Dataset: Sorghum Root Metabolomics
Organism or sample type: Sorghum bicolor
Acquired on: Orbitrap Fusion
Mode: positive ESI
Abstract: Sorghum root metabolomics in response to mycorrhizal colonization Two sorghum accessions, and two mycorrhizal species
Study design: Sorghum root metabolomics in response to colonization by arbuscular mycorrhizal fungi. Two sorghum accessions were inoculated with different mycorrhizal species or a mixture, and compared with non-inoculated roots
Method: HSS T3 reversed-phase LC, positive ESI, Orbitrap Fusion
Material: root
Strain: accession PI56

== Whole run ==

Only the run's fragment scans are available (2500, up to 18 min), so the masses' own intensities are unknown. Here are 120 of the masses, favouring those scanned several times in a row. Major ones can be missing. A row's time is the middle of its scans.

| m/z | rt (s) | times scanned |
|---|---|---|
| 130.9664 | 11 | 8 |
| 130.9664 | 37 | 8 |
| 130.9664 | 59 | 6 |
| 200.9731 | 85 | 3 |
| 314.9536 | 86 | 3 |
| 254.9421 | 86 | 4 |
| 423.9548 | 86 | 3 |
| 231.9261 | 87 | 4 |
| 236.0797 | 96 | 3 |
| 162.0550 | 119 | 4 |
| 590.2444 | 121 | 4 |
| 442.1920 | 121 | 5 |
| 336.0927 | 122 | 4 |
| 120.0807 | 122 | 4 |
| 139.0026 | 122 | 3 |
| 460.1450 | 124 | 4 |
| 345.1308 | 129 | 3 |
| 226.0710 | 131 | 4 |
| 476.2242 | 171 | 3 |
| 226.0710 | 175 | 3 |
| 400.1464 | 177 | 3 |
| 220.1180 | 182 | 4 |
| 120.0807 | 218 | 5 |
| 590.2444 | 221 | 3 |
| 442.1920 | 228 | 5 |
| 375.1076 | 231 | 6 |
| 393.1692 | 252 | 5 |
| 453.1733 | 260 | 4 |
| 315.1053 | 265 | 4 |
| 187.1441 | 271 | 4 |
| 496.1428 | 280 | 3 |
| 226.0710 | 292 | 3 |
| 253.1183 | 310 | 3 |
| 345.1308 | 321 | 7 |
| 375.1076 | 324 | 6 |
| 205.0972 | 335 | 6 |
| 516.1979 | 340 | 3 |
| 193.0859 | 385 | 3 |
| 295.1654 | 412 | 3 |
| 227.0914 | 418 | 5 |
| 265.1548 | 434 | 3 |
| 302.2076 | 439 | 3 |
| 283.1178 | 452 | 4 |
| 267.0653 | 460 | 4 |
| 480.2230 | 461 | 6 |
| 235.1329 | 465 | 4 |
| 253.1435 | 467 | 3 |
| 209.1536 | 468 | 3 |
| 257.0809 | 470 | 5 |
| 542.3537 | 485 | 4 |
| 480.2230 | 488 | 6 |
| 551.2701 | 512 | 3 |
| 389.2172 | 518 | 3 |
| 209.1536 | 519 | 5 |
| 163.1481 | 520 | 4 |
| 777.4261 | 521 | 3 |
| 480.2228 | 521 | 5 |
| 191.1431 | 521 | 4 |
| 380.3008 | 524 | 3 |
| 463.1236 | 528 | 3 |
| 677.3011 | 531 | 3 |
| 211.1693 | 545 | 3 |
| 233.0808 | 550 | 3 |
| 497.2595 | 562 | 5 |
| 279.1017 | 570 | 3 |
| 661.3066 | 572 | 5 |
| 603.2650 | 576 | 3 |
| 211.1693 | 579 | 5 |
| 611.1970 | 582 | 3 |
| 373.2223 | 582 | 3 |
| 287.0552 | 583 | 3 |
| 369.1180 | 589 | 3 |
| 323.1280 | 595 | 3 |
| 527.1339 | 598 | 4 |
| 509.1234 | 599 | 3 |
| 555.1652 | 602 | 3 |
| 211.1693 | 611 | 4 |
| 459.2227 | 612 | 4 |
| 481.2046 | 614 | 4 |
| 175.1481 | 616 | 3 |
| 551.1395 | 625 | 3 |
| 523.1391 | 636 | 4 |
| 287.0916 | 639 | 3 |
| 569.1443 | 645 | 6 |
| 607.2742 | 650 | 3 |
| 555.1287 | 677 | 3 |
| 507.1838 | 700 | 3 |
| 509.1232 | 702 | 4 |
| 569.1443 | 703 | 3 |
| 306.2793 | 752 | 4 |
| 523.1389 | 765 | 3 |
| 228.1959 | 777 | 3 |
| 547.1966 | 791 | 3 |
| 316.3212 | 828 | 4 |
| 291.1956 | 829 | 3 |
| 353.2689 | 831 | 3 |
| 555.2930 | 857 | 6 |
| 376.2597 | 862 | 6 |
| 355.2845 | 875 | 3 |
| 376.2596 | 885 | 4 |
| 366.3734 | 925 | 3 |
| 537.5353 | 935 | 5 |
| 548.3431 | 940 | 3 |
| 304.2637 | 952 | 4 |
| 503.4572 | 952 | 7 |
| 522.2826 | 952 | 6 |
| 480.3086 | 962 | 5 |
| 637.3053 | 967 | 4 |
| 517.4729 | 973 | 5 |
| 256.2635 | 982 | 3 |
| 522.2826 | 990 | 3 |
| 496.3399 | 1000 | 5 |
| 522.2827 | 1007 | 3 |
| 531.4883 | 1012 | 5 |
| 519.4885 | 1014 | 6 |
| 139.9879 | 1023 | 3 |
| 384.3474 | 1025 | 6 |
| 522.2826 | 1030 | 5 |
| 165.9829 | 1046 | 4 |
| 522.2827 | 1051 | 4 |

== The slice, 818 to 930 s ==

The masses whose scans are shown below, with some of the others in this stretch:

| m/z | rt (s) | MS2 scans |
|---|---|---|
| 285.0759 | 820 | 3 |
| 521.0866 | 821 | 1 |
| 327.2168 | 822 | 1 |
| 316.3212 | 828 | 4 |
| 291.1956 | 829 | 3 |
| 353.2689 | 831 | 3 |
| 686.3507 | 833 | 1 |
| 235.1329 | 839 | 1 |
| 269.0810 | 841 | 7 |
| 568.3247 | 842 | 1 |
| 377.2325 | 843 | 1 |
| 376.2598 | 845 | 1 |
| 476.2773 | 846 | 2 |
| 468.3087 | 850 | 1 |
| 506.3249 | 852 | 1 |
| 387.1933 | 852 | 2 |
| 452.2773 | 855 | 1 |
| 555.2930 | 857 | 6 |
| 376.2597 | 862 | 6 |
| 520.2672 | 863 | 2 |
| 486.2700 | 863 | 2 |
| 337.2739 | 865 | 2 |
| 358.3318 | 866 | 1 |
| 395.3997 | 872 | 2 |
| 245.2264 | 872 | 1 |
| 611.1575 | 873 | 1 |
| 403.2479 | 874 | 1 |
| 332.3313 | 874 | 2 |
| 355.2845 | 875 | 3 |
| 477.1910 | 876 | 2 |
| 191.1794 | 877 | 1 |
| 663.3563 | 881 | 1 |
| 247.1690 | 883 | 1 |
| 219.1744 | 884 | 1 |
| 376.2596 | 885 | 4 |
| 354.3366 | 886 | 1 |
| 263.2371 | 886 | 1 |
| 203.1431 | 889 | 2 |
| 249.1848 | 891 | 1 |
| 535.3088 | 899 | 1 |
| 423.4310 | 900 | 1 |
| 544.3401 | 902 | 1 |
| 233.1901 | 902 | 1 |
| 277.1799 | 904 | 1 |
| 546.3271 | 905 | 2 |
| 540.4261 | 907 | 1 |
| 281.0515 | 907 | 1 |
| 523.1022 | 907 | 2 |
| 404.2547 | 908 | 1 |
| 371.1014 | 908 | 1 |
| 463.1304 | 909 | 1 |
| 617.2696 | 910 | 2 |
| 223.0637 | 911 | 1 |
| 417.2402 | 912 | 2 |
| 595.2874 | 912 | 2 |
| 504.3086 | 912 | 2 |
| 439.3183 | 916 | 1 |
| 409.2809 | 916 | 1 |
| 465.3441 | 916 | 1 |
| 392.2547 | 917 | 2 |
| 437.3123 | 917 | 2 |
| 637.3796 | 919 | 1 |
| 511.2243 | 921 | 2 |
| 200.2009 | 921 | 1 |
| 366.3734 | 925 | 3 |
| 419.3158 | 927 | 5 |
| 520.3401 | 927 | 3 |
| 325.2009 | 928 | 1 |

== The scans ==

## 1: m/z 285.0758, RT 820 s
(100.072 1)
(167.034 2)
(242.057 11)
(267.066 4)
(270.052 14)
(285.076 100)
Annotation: Likely formula C16H12O5 ([M+H]+, ion C16H13O5+).
Chance of each structure for C16H12O5 [M+H]+: Glycitein, COc1cc2c(=O)c(-c3ccc(O)cc3)coc2cc1O, p=0.11; Genkwanin, COc1cc(O)c2c(=O)cc(-c3ccc(O)cc3)oc2c1, p=0.03; something else, p=0.86
Peaks: 167.034 C8H7O4+; 242.057 C14H10O4+•; 270.052 C15H10O5+•; 285.076 C16H13O5+ (precursor)

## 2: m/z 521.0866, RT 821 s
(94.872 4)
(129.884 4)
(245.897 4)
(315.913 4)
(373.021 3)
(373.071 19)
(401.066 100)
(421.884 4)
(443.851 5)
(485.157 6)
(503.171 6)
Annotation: Best ion formula, uncertain: C30H17O9+.

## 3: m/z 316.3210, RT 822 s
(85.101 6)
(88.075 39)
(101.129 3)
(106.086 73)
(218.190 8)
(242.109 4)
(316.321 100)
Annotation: Composition C19H42NO2+; not identified further.
Peaks: 85.101 C6H13+; 316.321 C19H42NO2+ (precursor)

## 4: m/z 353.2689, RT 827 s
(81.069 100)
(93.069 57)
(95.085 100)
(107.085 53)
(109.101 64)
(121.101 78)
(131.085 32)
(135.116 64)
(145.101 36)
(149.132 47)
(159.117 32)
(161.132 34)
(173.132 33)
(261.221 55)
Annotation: Lipid MG 18:3 (C21H36O4, [M+H]+); chains and positions are not fixed.
Peaks: 81.069 C6H9+; 93.069 C7H9+; 95.085 C7H11+; 107.085 C8H11+; 109.101 C8H13+; 121.101 C9H13+; 131.085 C10H11+; 135.116 C10H15+; 145.101 C11H13+; 149.132 C11H17+; 159.117 C12H15+; 161.132 C12H17+; 173.132 C13H17+; 261.221 C18H29O+ (C3H8O3 lost)

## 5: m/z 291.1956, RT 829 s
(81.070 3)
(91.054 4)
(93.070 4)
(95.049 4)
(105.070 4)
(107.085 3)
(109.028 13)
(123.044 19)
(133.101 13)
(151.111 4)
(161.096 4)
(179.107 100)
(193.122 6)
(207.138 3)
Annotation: Composition C18H27O3+; not identified further.
Peaks: 93.070 C7H9+; 95.049 C6H7O+; 105.070 C8H9+; 109.028 C6H5O2+; 123.044 C7H7O2+; 133.101 C10H13+; 161.096 C11H13O+; 179.107 C11H15O2+; 193.122 C12H17O2+ (C6H10O lost)

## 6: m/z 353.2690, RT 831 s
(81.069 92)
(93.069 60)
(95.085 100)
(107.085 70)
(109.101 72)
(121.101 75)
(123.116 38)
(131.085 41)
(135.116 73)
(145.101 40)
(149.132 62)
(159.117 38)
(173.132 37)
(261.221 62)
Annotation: Lipid MG 18:3 (C21H36O4, [M+H]+); chains and positions are not fixed.
Peaks: 81.069 C6H9+; 93.069 C7H9+; 95.085 C7H11+; 107.085 C8H11+; 109.101 C8H13+; 121.101 C9H13+; 123.116 C9H15+; 131.085 C10H11+; 135.116 C10H15+; 145.101 C11H13+; 149.132 C11H17+; 159.117 C12H15+; 173.132 C13H17+; 261.221 C18H29O+ (C3H8O3 lost)

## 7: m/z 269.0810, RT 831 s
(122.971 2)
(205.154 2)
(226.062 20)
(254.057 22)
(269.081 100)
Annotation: Likely formula C16H12O4 ([M+H]+, ion C16H13O4+).
Chance of each structure for C16H12O4 [M+H]+: Tectochrysin, COc1cc(O)c2c(=O)cc(-c3ccccc3)oc2c1, p=0.19; Trigraecum, COc1cc2c(=O)cc(-c3ccccc3)oc2cc1O, p=0.04; something else, p=0.77
Peaks: 226.062 C14H10O3+•; 254.057 C15H10O4+•; 269.081 C16H13O4+ (precursor)

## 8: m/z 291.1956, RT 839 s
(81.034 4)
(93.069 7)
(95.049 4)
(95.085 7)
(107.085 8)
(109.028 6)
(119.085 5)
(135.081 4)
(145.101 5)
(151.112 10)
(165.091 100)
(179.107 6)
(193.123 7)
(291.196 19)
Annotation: Composition C18H27O3+; not identified further.
Peaks: 81.034 C5H5O+; 93.069 C7H9+; 95.049 C6H7O+; 95.085 C7H11+; 107.085 C8H11+; 109.028 C6H5O2+; 119.085 C9H11+; 135.081 C9H11O+; 145.101 C11H13+; 151.112 C10H15O+; 165.091 C10H13O2+; 179.107 C11H15O2+; 291.196 C18H27O3+ (precursor)

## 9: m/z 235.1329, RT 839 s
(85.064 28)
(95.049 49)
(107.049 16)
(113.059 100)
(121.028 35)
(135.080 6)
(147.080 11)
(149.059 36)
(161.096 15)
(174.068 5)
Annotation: Composition C14H19O3+; not identified further.
Peaks: 85.064 C5H9O+; 95.049 C6H7O+; 107.049 C7H7O+; 113.059 C6H9O2+; 121.028 C7H5O2+; 135.080 C9H11O+; 147.080 C10H11O+ (C4H8O2 lost); 149.059 C9H9O2+ (C5H10O lost); 161.096 C11H13O+ (C3H6O2 lost)

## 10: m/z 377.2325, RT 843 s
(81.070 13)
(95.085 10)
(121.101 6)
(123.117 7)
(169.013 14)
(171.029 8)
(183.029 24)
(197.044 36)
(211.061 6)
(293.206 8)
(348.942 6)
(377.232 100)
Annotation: Formula candidates: C22H33O5+ 0.89. Assuming C22H33O5+: peaks explained: 197.044 C9H9O5+, 183.029 C8H7O5+, 171.029 C7H7O5+, 169.013 C7H5O5+, 123.117 C9H15+, 121.101 C9H13+, 95.085 C7H11+, 81.070 C6H9+. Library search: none.

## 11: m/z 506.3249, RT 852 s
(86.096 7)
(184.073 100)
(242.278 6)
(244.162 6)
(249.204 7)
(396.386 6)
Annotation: Best ion formula, uncertain: C25H49NO7P+.
Peaks: 86.096 C5H12N+; 184.073 C5H15NO4P+

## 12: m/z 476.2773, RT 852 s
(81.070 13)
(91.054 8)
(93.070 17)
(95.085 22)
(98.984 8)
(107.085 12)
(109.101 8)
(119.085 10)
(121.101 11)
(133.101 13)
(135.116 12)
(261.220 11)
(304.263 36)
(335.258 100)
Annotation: LPE 18:3, C23H42NO7P, [M+H]+; lysophosphatidylethanolamine by its class-specific fragments. The chain is known only by its carbons and double bonds.
Peaks: 81.070 C6H9+; 91.054 C7H7+; 93.070 C7H9+; 95.085 C7H11+; 98.984 H4O4P+; 107.085 C8H11+; 109.101 C8H13+; 119.085 C9H11+; 121.101 C9H13+; 133.101 C10H13+; 135.116 C10H15+; 261.220 C18H29O+; 304.263 C20H34NO+

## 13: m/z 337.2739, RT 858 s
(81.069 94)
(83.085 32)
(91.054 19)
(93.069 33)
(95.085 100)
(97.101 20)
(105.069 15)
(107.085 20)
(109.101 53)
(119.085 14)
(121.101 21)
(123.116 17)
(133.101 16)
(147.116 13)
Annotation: Composition C21H37O3+; not identified further.
Peaks: 81.069 C6H9+; 83.085 C6H11+; 91.054 C7H7+; 93.069 C7H9+; 95.085 C7H11+; 97.101 C7H13+; 105.069 C8H9+; 107.085 C8H11+; 109.101 C8H13+; 119.085 C9H11+; 121.101 C9H13+; 123.116 C9H15+; 133.101 C10H13+; 147.116 C11H15+

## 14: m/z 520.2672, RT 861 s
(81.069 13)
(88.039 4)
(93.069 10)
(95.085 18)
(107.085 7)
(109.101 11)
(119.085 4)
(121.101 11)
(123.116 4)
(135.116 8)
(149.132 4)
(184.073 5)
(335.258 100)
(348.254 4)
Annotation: Composition C24H43NO9P+; not identified further. Class: Glycerophospholipids.
Peaks: 81.069 C6H9+; 88.039 C3H6NO2+; 93.069 C7H9+; 95.085 C7H11+; 107.085 C8H11+; 109.101 C8H13+; 121.101 C9H13+; 135.116 C10H15+; 149.132 C11H17+; 184.073 C5H15NO4P+; 335.258 C21H35O3+

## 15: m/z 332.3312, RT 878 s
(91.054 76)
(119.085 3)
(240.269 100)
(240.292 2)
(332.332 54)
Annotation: [M]+ of C23H42N: Benzyl-dimethyl-tetradecylammonium, CCCCCCCCCCCCCC[N+](C)(C)Cc1ccccc1, or an isomer much like it. Class: Benzene and substituted derivatives.
Peaks: 91.054 C7H7+; 240.269 C16H34N+ (C7H8 lost); 332.332 C23H42N+ (precursor)

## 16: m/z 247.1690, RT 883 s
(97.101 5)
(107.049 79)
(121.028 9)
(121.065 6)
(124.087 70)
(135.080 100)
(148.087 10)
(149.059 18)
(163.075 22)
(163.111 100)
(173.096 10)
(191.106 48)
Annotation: The ion at 124.087 would be the monomer if this is a proton-bound dimer. Mass differences fit C4H8 to 191.106. Formula candidates: C16H23O2+ 0.84. Assuming C16H23O2+: fragment formulas: 191.106 C12H15O2+, 173.096 C12H13O+, 163.111 C11H15O+, 163.075 C10H11O2+, 149.059 C9H9O2+, 135.080 C9H11O+, 121.065 C8H9O+, 121.028 C7H5O2+, 107.049 C7H7O+, 97.101 C7H13+. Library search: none.

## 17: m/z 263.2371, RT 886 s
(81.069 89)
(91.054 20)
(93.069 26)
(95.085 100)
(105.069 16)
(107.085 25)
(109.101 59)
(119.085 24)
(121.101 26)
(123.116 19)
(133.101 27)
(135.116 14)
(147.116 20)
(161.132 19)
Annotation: Composition C18H31O+; not identified further. Class: Fatty Acyls.
Peaks: 81.069 C6H9+; 91.054 C7H7+; 93.069 C7H9+; 95.085 C7H11+; 105.069 C8H9+; 107.085 C8H11+; 109.101 C8H13+; 119.085 C9H11+; 121.101 C9H13+; 123.116 C9H15+; 133.101 C10H13+; 135.116 C10H15+; 147.116 C11H15+; 161.132 C12H17+

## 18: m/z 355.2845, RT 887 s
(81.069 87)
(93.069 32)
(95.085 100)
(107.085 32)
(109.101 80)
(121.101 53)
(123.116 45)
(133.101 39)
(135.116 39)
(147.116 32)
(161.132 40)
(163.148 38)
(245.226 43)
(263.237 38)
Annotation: Likely formula C21H38O4 ([M+H]+, ion C21H39O4+). Class: Fatty Acyls.
Peaks: 81.069 C6H9+; 93.069 C7H9+; 95.085 C7H11+; 107.085 C8H11+; 109.101 C8H13+; 121.101 C9H13+; 123.116 C9H15+; 133.101 C10H13+; 135.116 C10H15+; 147.116 C11H15+; 161.132 C12H17+; 163.148 C12H19+; 245.226 C18H29+; 263.237 C18H31O+ (C3H8O3 lost)

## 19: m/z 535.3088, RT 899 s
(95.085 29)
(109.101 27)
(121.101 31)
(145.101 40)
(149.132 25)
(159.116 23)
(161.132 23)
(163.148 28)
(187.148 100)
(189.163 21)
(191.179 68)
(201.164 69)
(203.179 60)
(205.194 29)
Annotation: Fragments with one fitting formula: 163.148 C12H19+, 161.132 C12H17+, 159.116 C12H15+, 149.132 C11H17+, 145.101 C11H13+, 121.101 C9H13+, 109.101 C8H13+, 95.085 C7H11+. Formula candidates: C30H47O6S+ 0.49; C24H48NaO11+ 0.14. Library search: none.

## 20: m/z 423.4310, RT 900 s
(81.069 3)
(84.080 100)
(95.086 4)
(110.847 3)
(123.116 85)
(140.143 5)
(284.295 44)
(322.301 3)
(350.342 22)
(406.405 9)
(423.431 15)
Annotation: Likely N-(2,2,6,6-tetramethylpiperidin-4-yl)octadecanamide, CCCCCCCCCCCCCCCCCC(=O)NC1CC(C)(C)NC(C)(C)C1 or a close isomer (C27H54N2O, [M+H]+). Class: Fatty Acyls.
Peaks: 84.080 C5H10N+; 123.116 C9H15+; 140.143 C9H18N+; 423.431 C27H55N2O+ (precursor)

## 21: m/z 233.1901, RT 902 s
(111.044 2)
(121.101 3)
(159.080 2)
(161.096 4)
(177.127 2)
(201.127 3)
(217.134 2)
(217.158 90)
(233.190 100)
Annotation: Composition C16H25O+; not identified further.
Peaks: 217.158 C15H21O+ (CH4 lost); 233.190 C16H25O+ (precursor)

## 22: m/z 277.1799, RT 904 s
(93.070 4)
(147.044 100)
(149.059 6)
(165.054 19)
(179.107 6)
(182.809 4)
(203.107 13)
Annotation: Likely formula C17H24O3 ([M+H]+, ion C17H25O3+). Class: Cinnamic acids and derivatives.
Chance of each structure for C17H24O3 [M+H]+: 3,5-Di-tert-butyl-4-hydroxycinnamic acid, (E)-, CC(C)(C)c1cc(C=CC(=O)O)cc(C(C)(C)C)c1O, p=0.48; butyl 3-(4-butoxyphenyl)prop-2-enoate, CCCCOC(=O)C=Cc1ccc(OCCCC)cc1, p=0.06; something else, p=0.46
Peaks: 93.070 C7H9+; 147.044 C9H7O2+; 149.059 C9H9O2+; 165.054 C9H9O3+; 179.107 C11H15O2+ (C6H10O lost); 203.107 C13H15O2+ (C4H10O lost)

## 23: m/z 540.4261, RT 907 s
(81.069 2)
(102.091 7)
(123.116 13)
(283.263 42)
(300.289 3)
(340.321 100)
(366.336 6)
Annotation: Composition C31H58NO6+; not identified further. Class: Fatty Acyls.
Peaks: 102.091 C5H12NO+; 123.116 C9H15+; 283.263 C18H35O2+; 340.321 C21H42NO2+; 366.336 C23H44NO2+

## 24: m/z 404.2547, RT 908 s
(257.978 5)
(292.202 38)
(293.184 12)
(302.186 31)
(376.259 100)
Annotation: Best ion formula, uncertain: C22H34N3O4+.
Peaks: 302.186 C17H24N3O2+; 376.259 C21H34N3O3+ (CO lost)

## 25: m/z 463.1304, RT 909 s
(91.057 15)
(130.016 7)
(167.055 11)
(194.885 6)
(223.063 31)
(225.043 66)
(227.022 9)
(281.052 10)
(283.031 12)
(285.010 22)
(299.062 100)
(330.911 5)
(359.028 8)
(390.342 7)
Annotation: Fragments with one fitting formula: 167.055 C6H7N4O2+. No confident formula. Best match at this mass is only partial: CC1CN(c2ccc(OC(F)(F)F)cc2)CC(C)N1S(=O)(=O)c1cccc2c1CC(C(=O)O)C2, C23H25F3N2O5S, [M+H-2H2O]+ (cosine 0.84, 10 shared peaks).

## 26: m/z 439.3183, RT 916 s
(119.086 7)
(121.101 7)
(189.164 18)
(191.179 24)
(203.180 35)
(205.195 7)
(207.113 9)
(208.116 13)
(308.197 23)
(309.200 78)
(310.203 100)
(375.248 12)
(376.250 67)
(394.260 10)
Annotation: Mass differences fit C2H7N to 394.260. Fragments with one fitting formula: 121.101 C9H13+, 119.086 C9H11+. No confident formula. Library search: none.

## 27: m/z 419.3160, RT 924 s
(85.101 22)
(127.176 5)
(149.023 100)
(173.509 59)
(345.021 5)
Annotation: Tentatively Diisononyl phthalate, CC(C)CCCCCCOC(=O)c1ccccc1C(=O)OCCCCCCC(C)C or a related isomer (C26H42O4, [M+H]+). Class: Benzene and substituted derivatives.
Chance of each structure for C26H42O4 [M+H]+: Diisononyl phthalate, CC(C)CCCCCCOC(=O)c1ccccc1C(=O)OCCCCCCC(C)C, p=0.34; Dinonyl phthalate, CCCCCCCCCOC(=O)c1ccccc1C(=O)OCCCCCCCCC, p=0.04; 2-(5,6-dibutyldecan-5-yloxycarbonyl)benzoic acid, CCCCC(CCCC)C(CCCC)(CCCC)OC(=O)c1ccccc1C(=O)O, p=0.03; something else, p=0.59
Peaks: 85.101 C6H13+; 149.023 C8H5O3+

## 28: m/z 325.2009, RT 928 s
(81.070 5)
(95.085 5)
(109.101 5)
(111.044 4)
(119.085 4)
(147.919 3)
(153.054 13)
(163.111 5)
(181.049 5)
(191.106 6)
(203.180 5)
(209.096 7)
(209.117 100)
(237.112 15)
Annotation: Likely formula C18H28O5 ([M+H]+, ion C18H29O5+).
Peaks: 81.070 C6H9+; 95.085 C7H11+; 109.101 C8H13+; 119.085 C9H11+; 153.054 C8H9O3+; 163.111 C11H15O+; 181.049 C9H9O4+; 191.106 C12H15O2+; 203.180 C15H23+; 209.096 C15H13O+; 209.117 C12H17O3+; 237.112 C13H17O4+ (C5H12O lost)

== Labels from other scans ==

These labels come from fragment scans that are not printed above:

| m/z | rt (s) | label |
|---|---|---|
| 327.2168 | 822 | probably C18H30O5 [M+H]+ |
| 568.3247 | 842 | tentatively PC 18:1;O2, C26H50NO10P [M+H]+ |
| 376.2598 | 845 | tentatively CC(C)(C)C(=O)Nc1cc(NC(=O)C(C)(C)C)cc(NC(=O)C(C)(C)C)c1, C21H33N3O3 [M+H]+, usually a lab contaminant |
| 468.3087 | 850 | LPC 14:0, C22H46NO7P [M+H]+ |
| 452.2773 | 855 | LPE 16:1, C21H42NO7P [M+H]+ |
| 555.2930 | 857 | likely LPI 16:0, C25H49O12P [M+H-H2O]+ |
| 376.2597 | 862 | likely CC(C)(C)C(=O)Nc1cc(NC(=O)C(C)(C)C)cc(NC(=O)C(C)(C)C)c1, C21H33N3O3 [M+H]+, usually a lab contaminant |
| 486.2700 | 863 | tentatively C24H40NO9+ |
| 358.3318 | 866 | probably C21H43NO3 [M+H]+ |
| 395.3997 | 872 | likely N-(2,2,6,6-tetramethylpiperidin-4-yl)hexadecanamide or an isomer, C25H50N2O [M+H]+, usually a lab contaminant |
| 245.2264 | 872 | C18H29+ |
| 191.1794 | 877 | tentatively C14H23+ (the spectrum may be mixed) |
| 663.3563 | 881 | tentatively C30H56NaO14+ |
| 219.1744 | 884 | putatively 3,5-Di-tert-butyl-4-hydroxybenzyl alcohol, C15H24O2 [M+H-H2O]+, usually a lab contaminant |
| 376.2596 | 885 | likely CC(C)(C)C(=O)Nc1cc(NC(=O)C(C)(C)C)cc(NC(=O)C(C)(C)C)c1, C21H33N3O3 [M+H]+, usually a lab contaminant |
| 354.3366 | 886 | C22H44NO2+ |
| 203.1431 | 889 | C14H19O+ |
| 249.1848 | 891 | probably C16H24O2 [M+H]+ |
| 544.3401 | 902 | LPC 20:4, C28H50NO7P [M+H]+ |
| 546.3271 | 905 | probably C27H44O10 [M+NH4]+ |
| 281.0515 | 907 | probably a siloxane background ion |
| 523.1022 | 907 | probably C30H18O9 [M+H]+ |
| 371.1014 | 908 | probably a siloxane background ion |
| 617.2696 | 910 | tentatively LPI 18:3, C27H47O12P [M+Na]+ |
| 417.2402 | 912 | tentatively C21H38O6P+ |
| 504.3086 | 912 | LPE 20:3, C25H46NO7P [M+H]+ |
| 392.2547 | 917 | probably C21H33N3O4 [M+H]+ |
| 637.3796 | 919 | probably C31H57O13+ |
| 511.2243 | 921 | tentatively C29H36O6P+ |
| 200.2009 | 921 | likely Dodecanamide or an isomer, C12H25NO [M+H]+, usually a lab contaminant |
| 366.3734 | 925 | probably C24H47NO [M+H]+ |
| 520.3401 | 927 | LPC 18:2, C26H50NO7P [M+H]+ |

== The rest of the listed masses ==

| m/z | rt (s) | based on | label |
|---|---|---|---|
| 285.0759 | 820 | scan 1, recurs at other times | probably C16H12O5 [M+H]+ (perhaps background, or a peak's tail) |
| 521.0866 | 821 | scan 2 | tentatively C30H17O9+ |
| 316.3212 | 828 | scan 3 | C19H42NO2+ |
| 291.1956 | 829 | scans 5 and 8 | C18H27O3+ |
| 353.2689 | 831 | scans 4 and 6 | MG 18:3, C21H36O4 [M+H]+ |
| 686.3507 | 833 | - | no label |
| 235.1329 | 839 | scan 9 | C14H19O3+ |
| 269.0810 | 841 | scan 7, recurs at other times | probably C16H12O4 [M+H]+ (perhaps background, or a peak's tail) |
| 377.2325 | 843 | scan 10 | no label |
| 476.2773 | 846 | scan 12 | LPE 18:3, C23H42NO7P [M+H]+ |
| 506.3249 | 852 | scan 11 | tentatively C25H49NO7P+ |
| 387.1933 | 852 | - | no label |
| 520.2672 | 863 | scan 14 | C24H43NO9P+ |
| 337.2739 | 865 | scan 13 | C21H37O3+ |
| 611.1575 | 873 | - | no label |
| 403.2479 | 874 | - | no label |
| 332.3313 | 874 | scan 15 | Benzyl-dimethyl-tetradecylammonium or an isomer, C23H42N [M]+, usually a lab contaminant |
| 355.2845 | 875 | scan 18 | probably C21H38O4 [M+H]+ |
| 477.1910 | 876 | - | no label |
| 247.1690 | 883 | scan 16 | no label |
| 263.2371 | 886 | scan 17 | C18H31O+ |
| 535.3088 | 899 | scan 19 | no label |
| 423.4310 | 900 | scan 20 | likely N-(2,2,6,6-tetramethylpiperidin-4-yl)octadecanamide or an isomer, C27H54N2O [M+H]+, usually a lab contaminant |
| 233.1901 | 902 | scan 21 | C16H25O+ |
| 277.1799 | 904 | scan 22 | probably C17H24O3 [M+H]+ |
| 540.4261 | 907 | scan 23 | C31H58NO6+ |
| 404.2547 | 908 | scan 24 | tentatively C22H34N3O4+ |
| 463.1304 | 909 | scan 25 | no label |
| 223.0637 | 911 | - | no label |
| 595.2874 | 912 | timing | probably [M+H]+ of the molecule that gives 617.2696 (tentatively LPI 18:3) |
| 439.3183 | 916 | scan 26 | no label |
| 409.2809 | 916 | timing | probably [M+NH4]+ of the molecule that gives 392.2547 (C21H33N3O4) |
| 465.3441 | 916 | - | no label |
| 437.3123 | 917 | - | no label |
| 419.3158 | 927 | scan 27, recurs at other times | tentatively Diisononyl phthalate or an isomer, C26H42O4 [M+H]+, usually a lab contaminant (perhaps background, or a peak's tail) |
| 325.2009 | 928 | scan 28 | probably C18H28O5 [M+H]+ |

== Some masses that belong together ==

- At 910 s, 2 masses probably come from one molecule, tentatively LPI 18:3 (C27H47O12P): 617.2696 [M+Na]+ and 595.2874 [M+H]+.
- At 917 s, 2 masses probably come from one molecule, C21H33N3O4: 392.2547 [M+H]+ and 409.2809 [M+NH4]+.